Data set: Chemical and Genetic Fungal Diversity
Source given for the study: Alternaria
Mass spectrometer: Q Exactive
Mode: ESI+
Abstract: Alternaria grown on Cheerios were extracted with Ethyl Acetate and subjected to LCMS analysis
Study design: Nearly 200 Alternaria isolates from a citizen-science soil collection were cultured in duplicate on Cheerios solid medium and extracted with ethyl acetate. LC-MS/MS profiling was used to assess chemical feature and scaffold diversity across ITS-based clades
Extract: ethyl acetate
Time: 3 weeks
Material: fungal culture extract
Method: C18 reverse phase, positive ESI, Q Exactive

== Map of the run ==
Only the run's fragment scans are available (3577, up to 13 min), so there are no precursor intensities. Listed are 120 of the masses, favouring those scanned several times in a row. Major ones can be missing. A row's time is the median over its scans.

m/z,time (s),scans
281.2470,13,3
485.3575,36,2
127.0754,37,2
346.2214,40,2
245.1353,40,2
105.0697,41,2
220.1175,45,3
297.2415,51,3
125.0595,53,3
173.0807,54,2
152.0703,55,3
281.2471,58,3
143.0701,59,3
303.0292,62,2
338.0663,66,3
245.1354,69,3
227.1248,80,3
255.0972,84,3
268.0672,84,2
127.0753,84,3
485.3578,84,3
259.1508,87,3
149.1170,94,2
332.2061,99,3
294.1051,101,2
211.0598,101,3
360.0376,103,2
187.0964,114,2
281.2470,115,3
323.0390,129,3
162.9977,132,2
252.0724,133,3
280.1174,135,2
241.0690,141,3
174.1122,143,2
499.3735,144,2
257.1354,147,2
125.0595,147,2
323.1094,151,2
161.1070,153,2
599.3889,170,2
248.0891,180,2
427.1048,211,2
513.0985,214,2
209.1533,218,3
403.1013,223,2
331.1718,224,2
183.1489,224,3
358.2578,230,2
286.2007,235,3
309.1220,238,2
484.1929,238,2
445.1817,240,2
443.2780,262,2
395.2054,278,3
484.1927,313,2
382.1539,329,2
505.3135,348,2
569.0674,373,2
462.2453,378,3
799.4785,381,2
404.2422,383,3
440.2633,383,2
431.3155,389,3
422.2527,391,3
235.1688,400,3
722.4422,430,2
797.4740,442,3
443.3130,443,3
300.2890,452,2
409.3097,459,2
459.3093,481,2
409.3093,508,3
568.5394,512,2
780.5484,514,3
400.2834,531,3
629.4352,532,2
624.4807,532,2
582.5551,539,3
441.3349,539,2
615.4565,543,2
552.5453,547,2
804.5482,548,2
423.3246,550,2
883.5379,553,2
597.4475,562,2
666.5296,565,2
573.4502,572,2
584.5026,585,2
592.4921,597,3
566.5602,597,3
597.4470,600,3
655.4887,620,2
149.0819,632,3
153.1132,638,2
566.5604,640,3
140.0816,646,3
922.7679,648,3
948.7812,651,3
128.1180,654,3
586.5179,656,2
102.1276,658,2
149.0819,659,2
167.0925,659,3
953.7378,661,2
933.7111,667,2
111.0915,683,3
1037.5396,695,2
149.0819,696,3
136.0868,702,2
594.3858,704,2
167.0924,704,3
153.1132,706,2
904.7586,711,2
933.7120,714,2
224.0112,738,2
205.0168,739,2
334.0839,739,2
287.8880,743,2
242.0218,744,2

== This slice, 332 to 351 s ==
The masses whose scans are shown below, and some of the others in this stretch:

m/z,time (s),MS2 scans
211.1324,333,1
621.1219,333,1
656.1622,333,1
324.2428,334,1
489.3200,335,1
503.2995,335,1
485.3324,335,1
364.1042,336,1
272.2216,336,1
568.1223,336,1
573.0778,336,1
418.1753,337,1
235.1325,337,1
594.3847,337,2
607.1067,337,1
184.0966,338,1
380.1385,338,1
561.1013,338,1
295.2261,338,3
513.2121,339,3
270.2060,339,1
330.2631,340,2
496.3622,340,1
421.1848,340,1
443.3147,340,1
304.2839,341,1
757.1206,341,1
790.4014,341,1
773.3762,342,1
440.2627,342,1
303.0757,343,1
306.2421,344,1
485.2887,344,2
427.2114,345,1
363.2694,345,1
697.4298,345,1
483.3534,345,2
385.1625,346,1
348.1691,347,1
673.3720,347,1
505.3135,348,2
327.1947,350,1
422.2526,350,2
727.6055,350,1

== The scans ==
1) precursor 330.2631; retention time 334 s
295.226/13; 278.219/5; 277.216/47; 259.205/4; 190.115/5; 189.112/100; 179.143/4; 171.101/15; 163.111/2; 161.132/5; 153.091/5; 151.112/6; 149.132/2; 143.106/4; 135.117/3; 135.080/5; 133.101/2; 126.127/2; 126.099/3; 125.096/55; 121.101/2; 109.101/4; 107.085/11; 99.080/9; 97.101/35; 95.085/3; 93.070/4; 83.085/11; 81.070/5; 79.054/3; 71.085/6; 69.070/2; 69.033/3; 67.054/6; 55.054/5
Ion C18H36NO4+, likely [M+NH4]+ of C18H32O4; structure open. Estimated probability 0.98.
Peak formulas, by exact mass:
m/z 55.054 C4H7+
m/z 67.054 C5H7+
m/z 71.085 C5H11+
m/z 81.070 C6H9+
m/z 83.085 C6H11+
m/z 93.070 C7H9+
m/z 97.101 C7H13+
m/z 99.080 C6H11O+
m/z 107.085 C8H11+
m/z 125.096 C8H13O+
m/z 135.080 C9H11O+
m/z 143.106 C8H15O2+
m/z 151.112 C10H15O+
m/z 153.091 C9H13O2+
m/z 161.132 C12H17+
m/z 171.101 C9H15O3+
m/z 189.112 C9H17O4+
m/z 259.205 C18H27O+
m/z 277.216 C18H29O2+ (2 H2O + NH3 lost)
m/z 295.226 C18H31O3+ (H2O + NH3 lost)

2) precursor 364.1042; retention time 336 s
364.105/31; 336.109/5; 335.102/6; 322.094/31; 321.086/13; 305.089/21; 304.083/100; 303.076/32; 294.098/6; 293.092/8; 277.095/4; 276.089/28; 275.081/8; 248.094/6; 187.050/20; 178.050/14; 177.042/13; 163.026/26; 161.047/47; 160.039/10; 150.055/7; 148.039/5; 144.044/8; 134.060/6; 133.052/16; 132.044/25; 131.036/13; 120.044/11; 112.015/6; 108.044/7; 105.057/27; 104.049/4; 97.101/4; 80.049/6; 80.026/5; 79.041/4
Losses from the precursor: C2H2O to 322.094, C2H4O2 to 304.083. Low-mass fragments fit 108.044 C6H6NO+, 80.049 C5H6N+. No formula scored well. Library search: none.

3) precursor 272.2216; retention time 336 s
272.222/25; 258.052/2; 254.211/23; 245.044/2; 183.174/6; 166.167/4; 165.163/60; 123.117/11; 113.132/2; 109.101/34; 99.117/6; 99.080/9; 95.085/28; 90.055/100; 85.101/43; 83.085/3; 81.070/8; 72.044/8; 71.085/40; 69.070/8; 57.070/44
Tentatively the lipid FA 12:0 amide of alanine (C15H29NO3, [M+H]+). Estimated probability 0.50.
Peak formulas, by exact mass:
m/z 57.070 C4H9+
m/z 69.070 C5H9+
m/z 71.085 C5H11+
m/z 72.044 C3H6NO+
m/z 81.070 C6H9+
m/z 85.101 C6H13+
m/z 90.055 C3H8NO2+
m/z 95.085 C7H11+
m/z 99.080 C6H11O+
m/z 99.117 C7H15+
m/z 109.101 C8H13+
m/z 123.117 C9H15+
m/z 165.163 C12H21+
m/z 183.174 C12H23O+ (C3H7NO2 lost)
m/z 254.211 C15H28NO2+ (H2O lost)
m/z 272.222 C15H30NO3+ (precursor)

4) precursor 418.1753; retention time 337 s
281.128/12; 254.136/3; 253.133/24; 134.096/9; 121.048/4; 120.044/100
Ion C24H24N3O4+, likely [M+H]+ of C24H23N3O4; structure open. Estimated probability 0.95.
Peak formulas, by exact mass:
m/z 120.044 C7H6NO+
m/z 134.096 C9H12N+
m/z 253.133 C16H17N2O+
m/z 281.128 C17H17N2O2+

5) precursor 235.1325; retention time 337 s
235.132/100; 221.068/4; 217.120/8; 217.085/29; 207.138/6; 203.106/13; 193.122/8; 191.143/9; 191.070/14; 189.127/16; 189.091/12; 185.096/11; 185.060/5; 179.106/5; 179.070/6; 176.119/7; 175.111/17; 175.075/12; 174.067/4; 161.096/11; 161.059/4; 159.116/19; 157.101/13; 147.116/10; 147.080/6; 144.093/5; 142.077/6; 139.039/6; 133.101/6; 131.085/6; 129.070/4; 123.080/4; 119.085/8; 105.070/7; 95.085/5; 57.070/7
Composition C14H19O3+; not identified further. Estimated probability 1.00.
Candidates, with the chance of each:
4-methoxy-5-methyl-6-(3-methylhexa-1,3-dienyl)pyran-2-one, CCC=C(C)C=Cc1oc(=O)cc(OC)c1C as [M+H]+ (13%)
CC=C(C)C=C(C)c1oc(=O)cc(OC)c1C as [M+H]+ (8%)
Phomenin B, CC=C(C)C=C(C)c1cc(OC)c(C)c(=O)o1 as [M+H]+ (5%)
CCC(C=C(C)c1cc(OC)c(C)c(=O)o1)CO as [M+H-H2O]+ (3%)
not listed (71%)
Peak formulas, by exact mass:
m/z 57.070 C4H9+
m/z 95.085 C7H11+
m/z 105.070 C8H9+
m/z 119.085 C9H11+
m/z 123.080 C8H11O+
m/z 129.070 C10H9+
m/z 131.085 C10H11+
m/z 133.101 C10H13+
m/z 139.039 C7H7O3+ (C7H12 lost)
m/z 142.077 C11H10+•
m/z 144.093 C11H12+•
m/z 147.080 C10H11O+ (C4H8O2 lost)
m/z 147.116 C11H15+ (C3H4O3 lost)
m/z 157.101 C12H13+ (C2H6O3 lost)
m/z 159.116 C12H15+ (C2H4O3 lost)
m/z 161.059 C10H9O2+ (C4H10O lost)
m/z 161.096 C11H13O+ (C3H6O2 lost)
m/z 174.067 C11H10O2+•
m/z 175.075 C11H11O2+ (C3H8O lost)
m/z 175.111 C12H15O+ (C2H4O2 lost)
m/z 176.119 C12H16O+•
m/z 179.070 C10H11O3+ (C4H8 lost)
m/z 179.106 C11H15O2+ (C3H4O lost)
m/z 185.096 C13H13O+
m/z 189.091 C12H13O2+ (C2H6O lost)
m/z 189.127 C13H17O+ (CH2O2 lost)
m/z 191.070 C11H11O3+ (C3H8 lost)
m/z 191.143 C13H19O+ (CO2 lost)
m/z 193.122 C12H17O2+ (C2H2O lost)
m/z 203.106 C13H15O2+ (CH4O lost)
m/z 207.138 C13H19O2+ (CO lost)
m/z 235.132 C14H19O3+ (precursor)

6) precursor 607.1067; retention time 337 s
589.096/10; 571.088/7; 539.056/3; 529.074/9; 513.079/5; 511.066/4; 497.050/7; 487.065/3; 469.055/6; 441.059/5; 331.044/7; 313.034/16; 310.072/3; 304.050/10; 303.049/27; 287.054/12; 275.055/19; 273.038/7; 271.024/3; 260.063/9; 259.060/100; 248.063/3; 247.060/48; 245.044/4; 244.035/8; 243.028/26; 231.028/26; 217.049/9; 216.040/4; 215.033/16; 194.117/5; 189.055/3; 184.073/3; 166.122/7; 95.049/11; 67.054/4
[M+H]+ of C30H22O14; a weak lead is Xanthoepocin 130120, COC12OC1(C13OC1(OC)C(=O)c1cc4cc(C)oc(=O)c4c(O)c1C3O)C(O)c1c(cc3cc(C)oc(=O)c3c1O)C2=O or something close to it. Estimated probability 0.70. Likely class: Naphthopyrans.
Peak formulas, by exact mass:
m/z 95.049 C6H7O+
m/z 215.033 C12H7O4+
m/z 217.049 C12H9O4+
m/z 231.028 C12H7O5+
m/z 243.028 C13H7O5+
m/z 245.044 C13H9O5+
m/z 247.060 C13H11O5+
m/z 259.060 C14H11O5+
m/z 273.038 C14H9O6+
m/z 275.055 C14H11O6+
m/z 287.054 C15H11O6+
m/z 303.049 C15H11O7+
m/z 313.034 C16H9O7+
m/z 331.044 C16H11O8+
m/z 441.059 C25H13O8+
m/z 513.079 C28H17O10+ (C2H6O4 lost)
m/z 529.074 C28H17O11+ (C2H6O3 lost)
m/z 589.096 C30H21O13+ (H2O lost)

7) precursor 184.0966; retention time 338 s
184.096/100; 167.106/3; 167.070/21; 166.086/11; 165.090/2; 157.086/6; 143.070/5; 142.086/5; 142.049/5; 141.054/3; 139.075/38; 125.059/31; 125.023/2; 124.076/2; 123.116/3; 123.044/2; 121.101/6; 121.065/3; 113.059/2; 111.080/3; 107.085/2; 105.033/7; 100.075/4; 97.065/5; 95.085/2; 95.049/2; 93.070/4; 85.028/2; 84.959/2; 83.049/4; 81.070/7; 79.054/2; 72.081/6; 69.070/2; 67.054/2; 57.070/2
Composition C9H14NO3+; not identified further. Estimated probability 1.00.
Peak formulas, by exact mass:
m/z 57.070 C4H9+
m/z 67.054 C5H7+
m/z 69.070 C5H9+
m/z 72.081 C4H10N+
m/z 79.054 C6H7+
m/z 81.070 C6H9+
m/z 83.049 C5H7O+
m/z 85.028 C4H5O2+ (C5H9NO lost)
m/z 93.070 C7H9+ (C2H5NO3 lost)
m/z 95.049 C6H7O+ (C3H7NO2 lost)
m/z 95.085 C7H11+ (C2H3NO3 lost)
m/z 97.065 C6H9O+ (C3H5NO2 lost)
m/z 100.075 C5H10NO+ (C4H4O2 lost)
m/z 105.033 C7H5O+
m/z 107.085 C8H11+ (CH3NO3 lost)
m/z 111.080 C7H11O+ (C2H3NO2 lost)
m/z 113.059 C6H9O2+ (C3H5NO lost)
m/z 121.065 C8H9O+ (CH5NO2 lost)
m/z 123.044 C7H7O2+ (C2H7NO lost)
m/z 124.076 C7H10NO+ (C2H4O2 lost)
m/z 125.023 C6H5O3+ (C3H9N lost)
m/z 125.059 C7H9O2+ (C2H5NO lost)
m/z 139.075 C8H11O2+ (CH3NO lost)
m/z 141.054 C7H9O3+ (C2H5N lost)
m/z 142.049 C6H8NO3+ (C3H6 lost)
m/z 142.086 C7H12NO2+ (C2H2O lost)
m/z 143.070 C7H11O3+ (C2H3N lost)
m/z 157.086 C8H13O3+ (HCN lost)
m/z 166.086 C9H12NO2+ (H2O lost)
m/z 167.070 C9H11O3+ (NH3 lost)
m/z 184.096 C9H14NO3+ (precursor)

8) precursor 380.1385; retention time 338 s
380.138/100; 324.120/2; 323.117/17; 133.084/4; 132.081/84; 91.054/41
Composition C24H18N3O2+; not identified further. Estimated probability 0.99. Likely class: Pyrimidodiazepines.
Peak formulas, by exact mass:
m/z 91.054 C7H7+
m/z 132.081 C9H10N+
m/z 323.117 C22H15N2O+ (C2H3NO lost)
m/z 380.138 C24H18N3O2+ (precursor)

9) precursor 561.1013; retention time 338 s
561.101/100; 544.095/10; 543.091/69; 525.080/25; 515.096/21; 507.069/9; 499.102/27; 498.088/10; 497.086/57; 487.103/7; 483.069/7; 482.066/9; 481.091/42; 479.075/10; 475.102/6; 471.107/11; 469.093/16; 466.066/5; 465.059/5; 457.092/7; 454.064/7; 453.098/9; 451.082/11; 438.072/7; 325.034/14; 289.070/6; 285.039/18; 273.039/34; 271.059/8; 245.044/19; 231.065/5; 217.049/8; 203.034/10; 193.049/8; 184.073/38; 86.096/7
Precursor ion composition C29H21O12+; no structure assigned.
Peak formulas, by exact mass:
m/z 193.049 C10H9O4+
m/z 203.034 C11H7O4+
m/z 217.049 C12H9O4+
m/z 231.065 C13H11O4+
m/z 245.044 C13H9O5+
m/z 271.059 C15H11O5+
m/z 273.039 C14H9O6+
m/z 285.039 C15H9O6+
m/z 289.070 C15H13O6+
m/z 325.034 C17H9O7+
m/z 438.072 C26H14O7+•
m/z 451.082 C27H15O7+
m/z 453.098 C27H17O7+
m/z 457.092 C26H17O8+
m/z 471.107 C27H19O8+ (C2H2O4 lost)
m/z 475.102 C26H19O9+ (C3H2O3 lost)
m/z 479.075 C28H15O8+
m/z 481.091 C28H17O8+ (CH4O4 lost)
m/z 483.069 C27H15O9+ (C2H6O3 lost)
m/z 487.103 C27H19O9+ (C2H2O3 lost)
m/z 497.086 C28H17O9+ (CH2O2 + H2O lost)
m/z 499.102 C28H19O9+ (CH2O3 lost)
m/z 507.069 C29H15O9+ (3 H2O lost)
m/z 515.096 C28H19O10+ (CH2O2 lost)
m/z 525.080 C29H17O10+ (2 H2O lost)
m/z 543.091 C29H19O11+ (H2O lost)
m/z 561.101 C29H21O12+ (precursor)

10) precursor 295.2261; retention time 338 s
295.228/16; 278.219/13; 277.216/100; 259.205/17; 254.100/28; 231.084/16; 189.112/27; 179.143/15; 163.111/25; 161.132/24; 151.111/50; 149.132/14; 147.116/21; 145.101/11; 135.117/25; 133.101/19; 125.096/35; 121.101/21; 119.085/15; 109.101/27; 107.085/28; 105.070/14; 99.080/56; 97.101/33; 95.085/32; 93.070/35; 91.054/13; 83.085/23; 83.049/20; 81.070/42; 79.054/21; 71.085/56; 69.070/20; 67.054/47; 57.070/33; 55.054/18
Composition C18H31O3+; not identified further. Estimated probability 1.00.
Peak formulas, by exact mass:
m/z 55.054 C4H7+
m/z 57.070 C4H9+
m/z 67.054 C5H7+
m/z 69.070 C5H9+
m/z 71.085 C5H11+
m/z 79.054 C6H7+
m/z 81.070 C6H9+
m/z 83.049 C5H7O+
m/z 83.085 C6H11+
m/z 91.054 C7H7+
m/z 93.070 C7H9+
m/z 95.085 C7H11+
m/z 97.101 C7H13+
m/z 99.080 C6H11O+
m/z 105.070 C8H9+
m/z 107.085 C8H11+
m/z 109.101 C8H13+
m/z 119.085 C9H11+
m/z 121.101 C9H13+
m/z 125.096 C8H13O+
m/z 133.101 C10H13+
m/z 135.117 C10H15+
m/z 145.101 C11H13+
m/z 147.116 C11H15+
m/z 149.132 C11H17+
m/z 151.111 C10H15O+
m/z 161.132 C12H17+
m/z 163.111 C11H15O+
m/z 179.143 C12H19O+
m/z 259.205 C18H27O+ (2 H2O lost)
m/z 277.216 C18H29O2+ (H2O lost)
m/z 295.228 C18H31O3+ (precursor)

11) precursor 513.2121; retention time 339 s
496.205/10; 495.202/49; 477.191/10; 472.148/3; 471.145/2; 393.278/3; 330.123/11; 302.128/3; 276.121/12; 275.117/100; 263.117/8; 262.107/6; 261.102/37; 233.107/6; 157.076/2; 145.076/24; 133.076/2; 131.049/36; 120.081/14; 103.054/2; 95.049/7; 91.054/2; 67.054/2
Ion C29H29N4O5+, likely [M+H]+ of C29H28N4O5; structure open. Estimated probability 0.99.
Peak formulas, by exact mass:
m/z 95.049 C6H7O+
m/z 120.081 C8H10N+
m/z 131.049 C9H7O+
m/z 145.076 C9H9N2+
m/z 233.107 C16H13N2+
m/z 261.102 C17H13N2O+
m/z 263.117 C17H15N2O+
m/z 275.117 C18H15N2O+
m/z 330.123 C20H16N3O2+
m/z 477.191 C29H25N4O3+ (2 H2O lost)
m/z 495.202 C29H27N4O4+ (H2O lost)

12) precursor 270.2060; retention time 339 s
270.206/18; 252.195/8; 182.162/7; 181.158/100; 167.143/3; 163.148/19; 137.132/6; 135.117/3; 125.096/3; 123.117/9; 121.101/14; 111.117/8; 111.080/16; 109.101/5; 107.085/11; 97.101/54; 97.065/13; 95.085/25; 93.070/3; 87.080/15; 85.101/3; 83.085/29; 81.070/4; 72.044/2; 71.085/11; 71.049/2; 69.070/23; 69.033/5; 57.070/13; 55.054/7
Composition C15H28NO3+; not identified further. Estimated probability 0.99.
Peak formulas, by exact mass:
m/z 55.054 C4H7+
m/z 57.070 C4H9+
m/z 69.033 C4H5O+
m/z 69.070 C5H9+
m/z 71.085 C5H11+
m/z 81.070 C6H9+
m/z 83.085 C6H11+
m/z 87.080 C5H11O+
m/z 95.085 C7H11+
m/z 97.065 C6H9O+
m/z 97.101 C7H13+
m/z 107.085 C8H11+
m/z 109.101 C8H13+
m/z 111.080 C7H11O+
m/z 111.117 C8H15+
m/z 121.101 C9H13+
m/z 123.117 C9H15+
m/z 137.132 C10H17+
m/z 163.148 C12H19+
m/z 181.158 C12H21O+ (C3H7NO2 lost)
m/z 252.195 C15H26NO2+ (H2O lost)
m/z 270.206 C15H28NO3+ (precursor)

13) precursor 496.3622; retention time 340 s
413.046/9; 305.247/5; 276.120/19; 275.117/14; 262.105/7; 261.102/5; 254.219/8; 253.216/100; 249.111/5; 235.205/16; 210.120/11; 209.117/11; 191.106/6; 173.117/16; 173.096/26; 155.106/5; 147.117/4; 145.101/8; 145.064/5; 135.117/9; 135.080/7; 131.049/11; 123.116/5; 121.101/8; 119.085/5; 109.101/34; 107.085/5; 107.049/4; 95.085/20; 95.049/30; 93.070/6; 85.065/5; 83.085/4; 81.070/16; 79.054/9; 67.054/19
Ion C28H50NO6+, likely [M+NH4]+ of C28H46O6; structure open. Estimated probability 0.92.
Peak formulas, by exact mass:
m/z 67.054 C5H7+
m/z 79.054 C6H7+
m/z 81.070 C6H9+
m/z 83.085 C6H11+
m/z 85.065 C5H9O+
m/z 93.070 C7H9+
m/z 95.049 C6H7O+
m/z 95.085 C7H11+
m/z 107.085 C8H11+
m/z 109.101 C8H13+
m/z 119.085 C9H11+
m/z 121.101 C9H13+
m/z 123.116 C9H15+
m/z 131.049 C9H7O+
m/z 135.080 C9H11O+
m/z 135.117 C10H15+
m/z 145.064 C10H9O+
m/z 145.101 C11H13+
m/z 147.117 C11H15+
m/z 155.106 C9H15O2+
m/z 173.096 C12H13O+
m/z 173.117 C9H17O3+
m/z 191.106 C12H15O2+
m/z 209.117 C12H17O3+
m/z 235.205 C16H27O+
m/z 249.111 C14H17O4+
m/z 253.216 C16H29O2+
m/z 305.247 C20H33O2+

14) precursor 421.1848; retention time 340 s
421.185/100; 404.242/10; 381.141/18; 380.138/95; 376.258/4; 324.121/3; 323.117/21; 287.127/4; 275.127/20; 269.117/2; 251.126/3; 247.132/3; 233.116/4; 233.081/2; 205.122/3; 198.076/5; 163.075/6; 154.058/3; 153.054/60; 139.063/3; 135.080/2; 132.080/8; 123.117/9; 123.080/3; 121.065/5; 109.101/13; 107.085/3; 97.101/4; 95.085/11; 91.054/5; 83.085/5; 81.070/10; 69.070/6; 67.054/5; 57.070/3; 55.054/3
Ion C22H29O8+, likely [M+H]+ of C22H28O8; structure open.

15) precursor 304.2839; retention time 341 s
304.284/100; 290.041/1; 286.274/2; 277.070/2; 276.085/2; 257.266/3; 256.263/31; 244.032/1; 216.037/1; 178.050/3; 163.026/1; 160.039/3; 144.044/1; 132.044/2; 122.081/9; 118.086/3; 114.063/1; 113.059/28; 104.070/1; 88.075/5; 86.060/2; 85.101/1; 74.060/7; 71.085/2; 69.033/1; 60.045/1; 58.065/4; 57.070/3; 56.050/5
Composition C17H38NO3+; not identified further. Estimated probability 0.99.
Peak formulas, by exact mass:
m/z 56.050 C3H6N+
m/z 57.070 C4H9+
m/z 58.065 C3H8N+
m/z 60.045 C2H6NO+
m/z 71.085 C5H11+
m/z 74.060 C3H8NO+
m/z 85.101 C6H13+
m/z 86.060 C4H8NO+
m/z 88.075 C4H10NO+
m/z 113.059 C6H9O2+
m/z 118.086 C5H12NO2+
m/z 122.081 C4H12NO3+
m/z 256.263 C16H34NO+ (CH4O2 lost)
m/z 286.274 C17H36NO2+ (H2O lost)
m/z 304.284 C17H38NO3+ (precursor)

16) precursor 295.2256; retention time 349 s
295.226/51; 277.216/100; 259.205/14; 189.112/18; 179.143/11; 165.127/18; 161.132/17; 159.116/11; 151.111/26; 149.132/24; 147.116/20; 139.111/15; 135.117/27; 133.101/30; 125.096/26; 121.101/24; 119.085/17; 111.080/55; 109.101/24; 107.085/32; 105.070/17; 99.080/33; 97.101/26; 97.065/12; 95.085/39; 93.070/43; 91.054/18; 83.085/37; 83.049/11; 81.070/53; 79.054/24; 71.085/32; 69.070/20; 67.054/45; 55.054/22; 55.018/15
Composition C18H31O3+; not identified further. Estimated probability 1.00.
Peak formulas, by exact mass:
m/z 55.018 C3H3O+
m/z 55.054 C4H7+
m/z 67.054 C5H7+
m/z 69.070 C5H9+
m/z 71.085 C5H11+
m/z 79.054 C6H7+
m/z 81.070 C6H9+
m/z 83.049 C5H7O+
m/z 83.085 C6H11+
m/z 91.054 C7H7+
m/z 93.070 C7H9+
m/z 95.085 C7H11+
m/z 97.065 C6H9O+
m/z 97.101 C7H13+
m/z 99.080 C6H11O+
m/z 105.070 C8H9+
m/z 107.085 C8H11+
m/z 109.101 C8H13+
m/z 111.080 C7H11O+
m/z 119.085 C9H11+
m/z 121.101 C9H13+
m/z 125.096 C8H13O+
m/z 133.101 C10H13+
m/z 135.117 C10H15+
m/z 139.111 C9H15O+
m/z 147.116 C11H15+
m/z 149.132 C11H17+
m/z 151.111 C10H15O+
m/z 159.116 C12H15+
m/z 161.132 C12H17+
m/z 165.127 C11H17O+
m/z 179.143 C12H19O+
m/z 259.205 C18H27O+ (2 H2O lost)
m/z 277.216 C18H29O2+ (H2O lost)
m/z 295.226 C18H31O3+ (precursor)

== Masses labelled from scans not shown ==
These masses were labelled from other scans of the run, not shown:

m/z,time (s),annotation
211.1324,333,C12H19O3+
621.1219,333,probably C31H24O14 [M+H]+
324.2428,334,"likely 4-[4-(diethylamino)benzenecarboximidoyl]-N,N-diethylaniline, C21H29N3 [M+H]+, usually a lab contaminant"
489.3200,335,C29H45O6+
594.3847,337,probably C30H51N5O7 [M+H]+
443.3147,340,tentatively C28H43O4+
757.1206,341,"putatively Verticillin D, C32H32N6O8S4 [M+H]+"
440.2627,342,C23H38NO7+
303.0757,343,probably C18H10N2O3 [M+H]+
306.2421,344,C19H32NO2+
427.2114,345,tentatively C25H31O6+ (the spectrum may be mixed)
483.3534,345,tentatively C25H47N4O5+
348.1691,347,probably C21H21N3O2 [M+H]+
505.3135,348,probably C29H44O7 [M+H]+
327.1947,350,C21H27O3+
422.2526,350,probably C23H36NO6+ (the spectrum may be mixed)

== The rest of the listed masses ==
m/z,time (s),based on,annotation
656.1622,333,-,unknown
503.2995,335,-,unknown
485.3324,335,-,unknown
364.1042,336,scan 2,unknown
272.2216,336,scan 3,"tentatively FA 12:0 amide of alanine, C15H29NO3 [M+H]+"
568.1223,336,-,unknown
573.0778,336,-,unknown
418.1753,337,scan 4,probably C24H23N3O4 [M+H]+
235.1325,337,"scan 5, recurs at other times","C14H19O3+ (perhaps background, or a peak's tail)"
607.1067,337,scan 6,"tentatively Xanthoepocin 130120 or an isomer, C30H22O14 [M+H]+"
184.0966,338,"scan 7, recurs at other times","C9H14NO3+ (perhaps background, or a peak's tail)"
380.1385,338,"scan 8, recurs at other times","C24H18N3O2+ (perhaps background, or a peak's tail)"
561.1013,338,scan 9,C29H21O12+
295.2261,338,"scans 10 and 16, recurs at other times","C18H31O3+ (perhaps background, or a peak's tail)"
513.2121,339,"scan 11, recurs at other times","probably C29H28N4O5 [M+H]+ (perhaps background, or a peak's tail)"
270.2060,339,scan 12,C15H28NO3+
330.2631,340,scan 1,probably C18H32O4 [M+NH4]+
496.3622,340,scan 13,probably C28H46O6 [M+NH4]+
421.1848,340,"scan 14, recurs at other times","probably C22H28O8 [M+H]+ (perhaps background, or a peak's tail)"
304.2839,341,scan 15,C17H38NO3+
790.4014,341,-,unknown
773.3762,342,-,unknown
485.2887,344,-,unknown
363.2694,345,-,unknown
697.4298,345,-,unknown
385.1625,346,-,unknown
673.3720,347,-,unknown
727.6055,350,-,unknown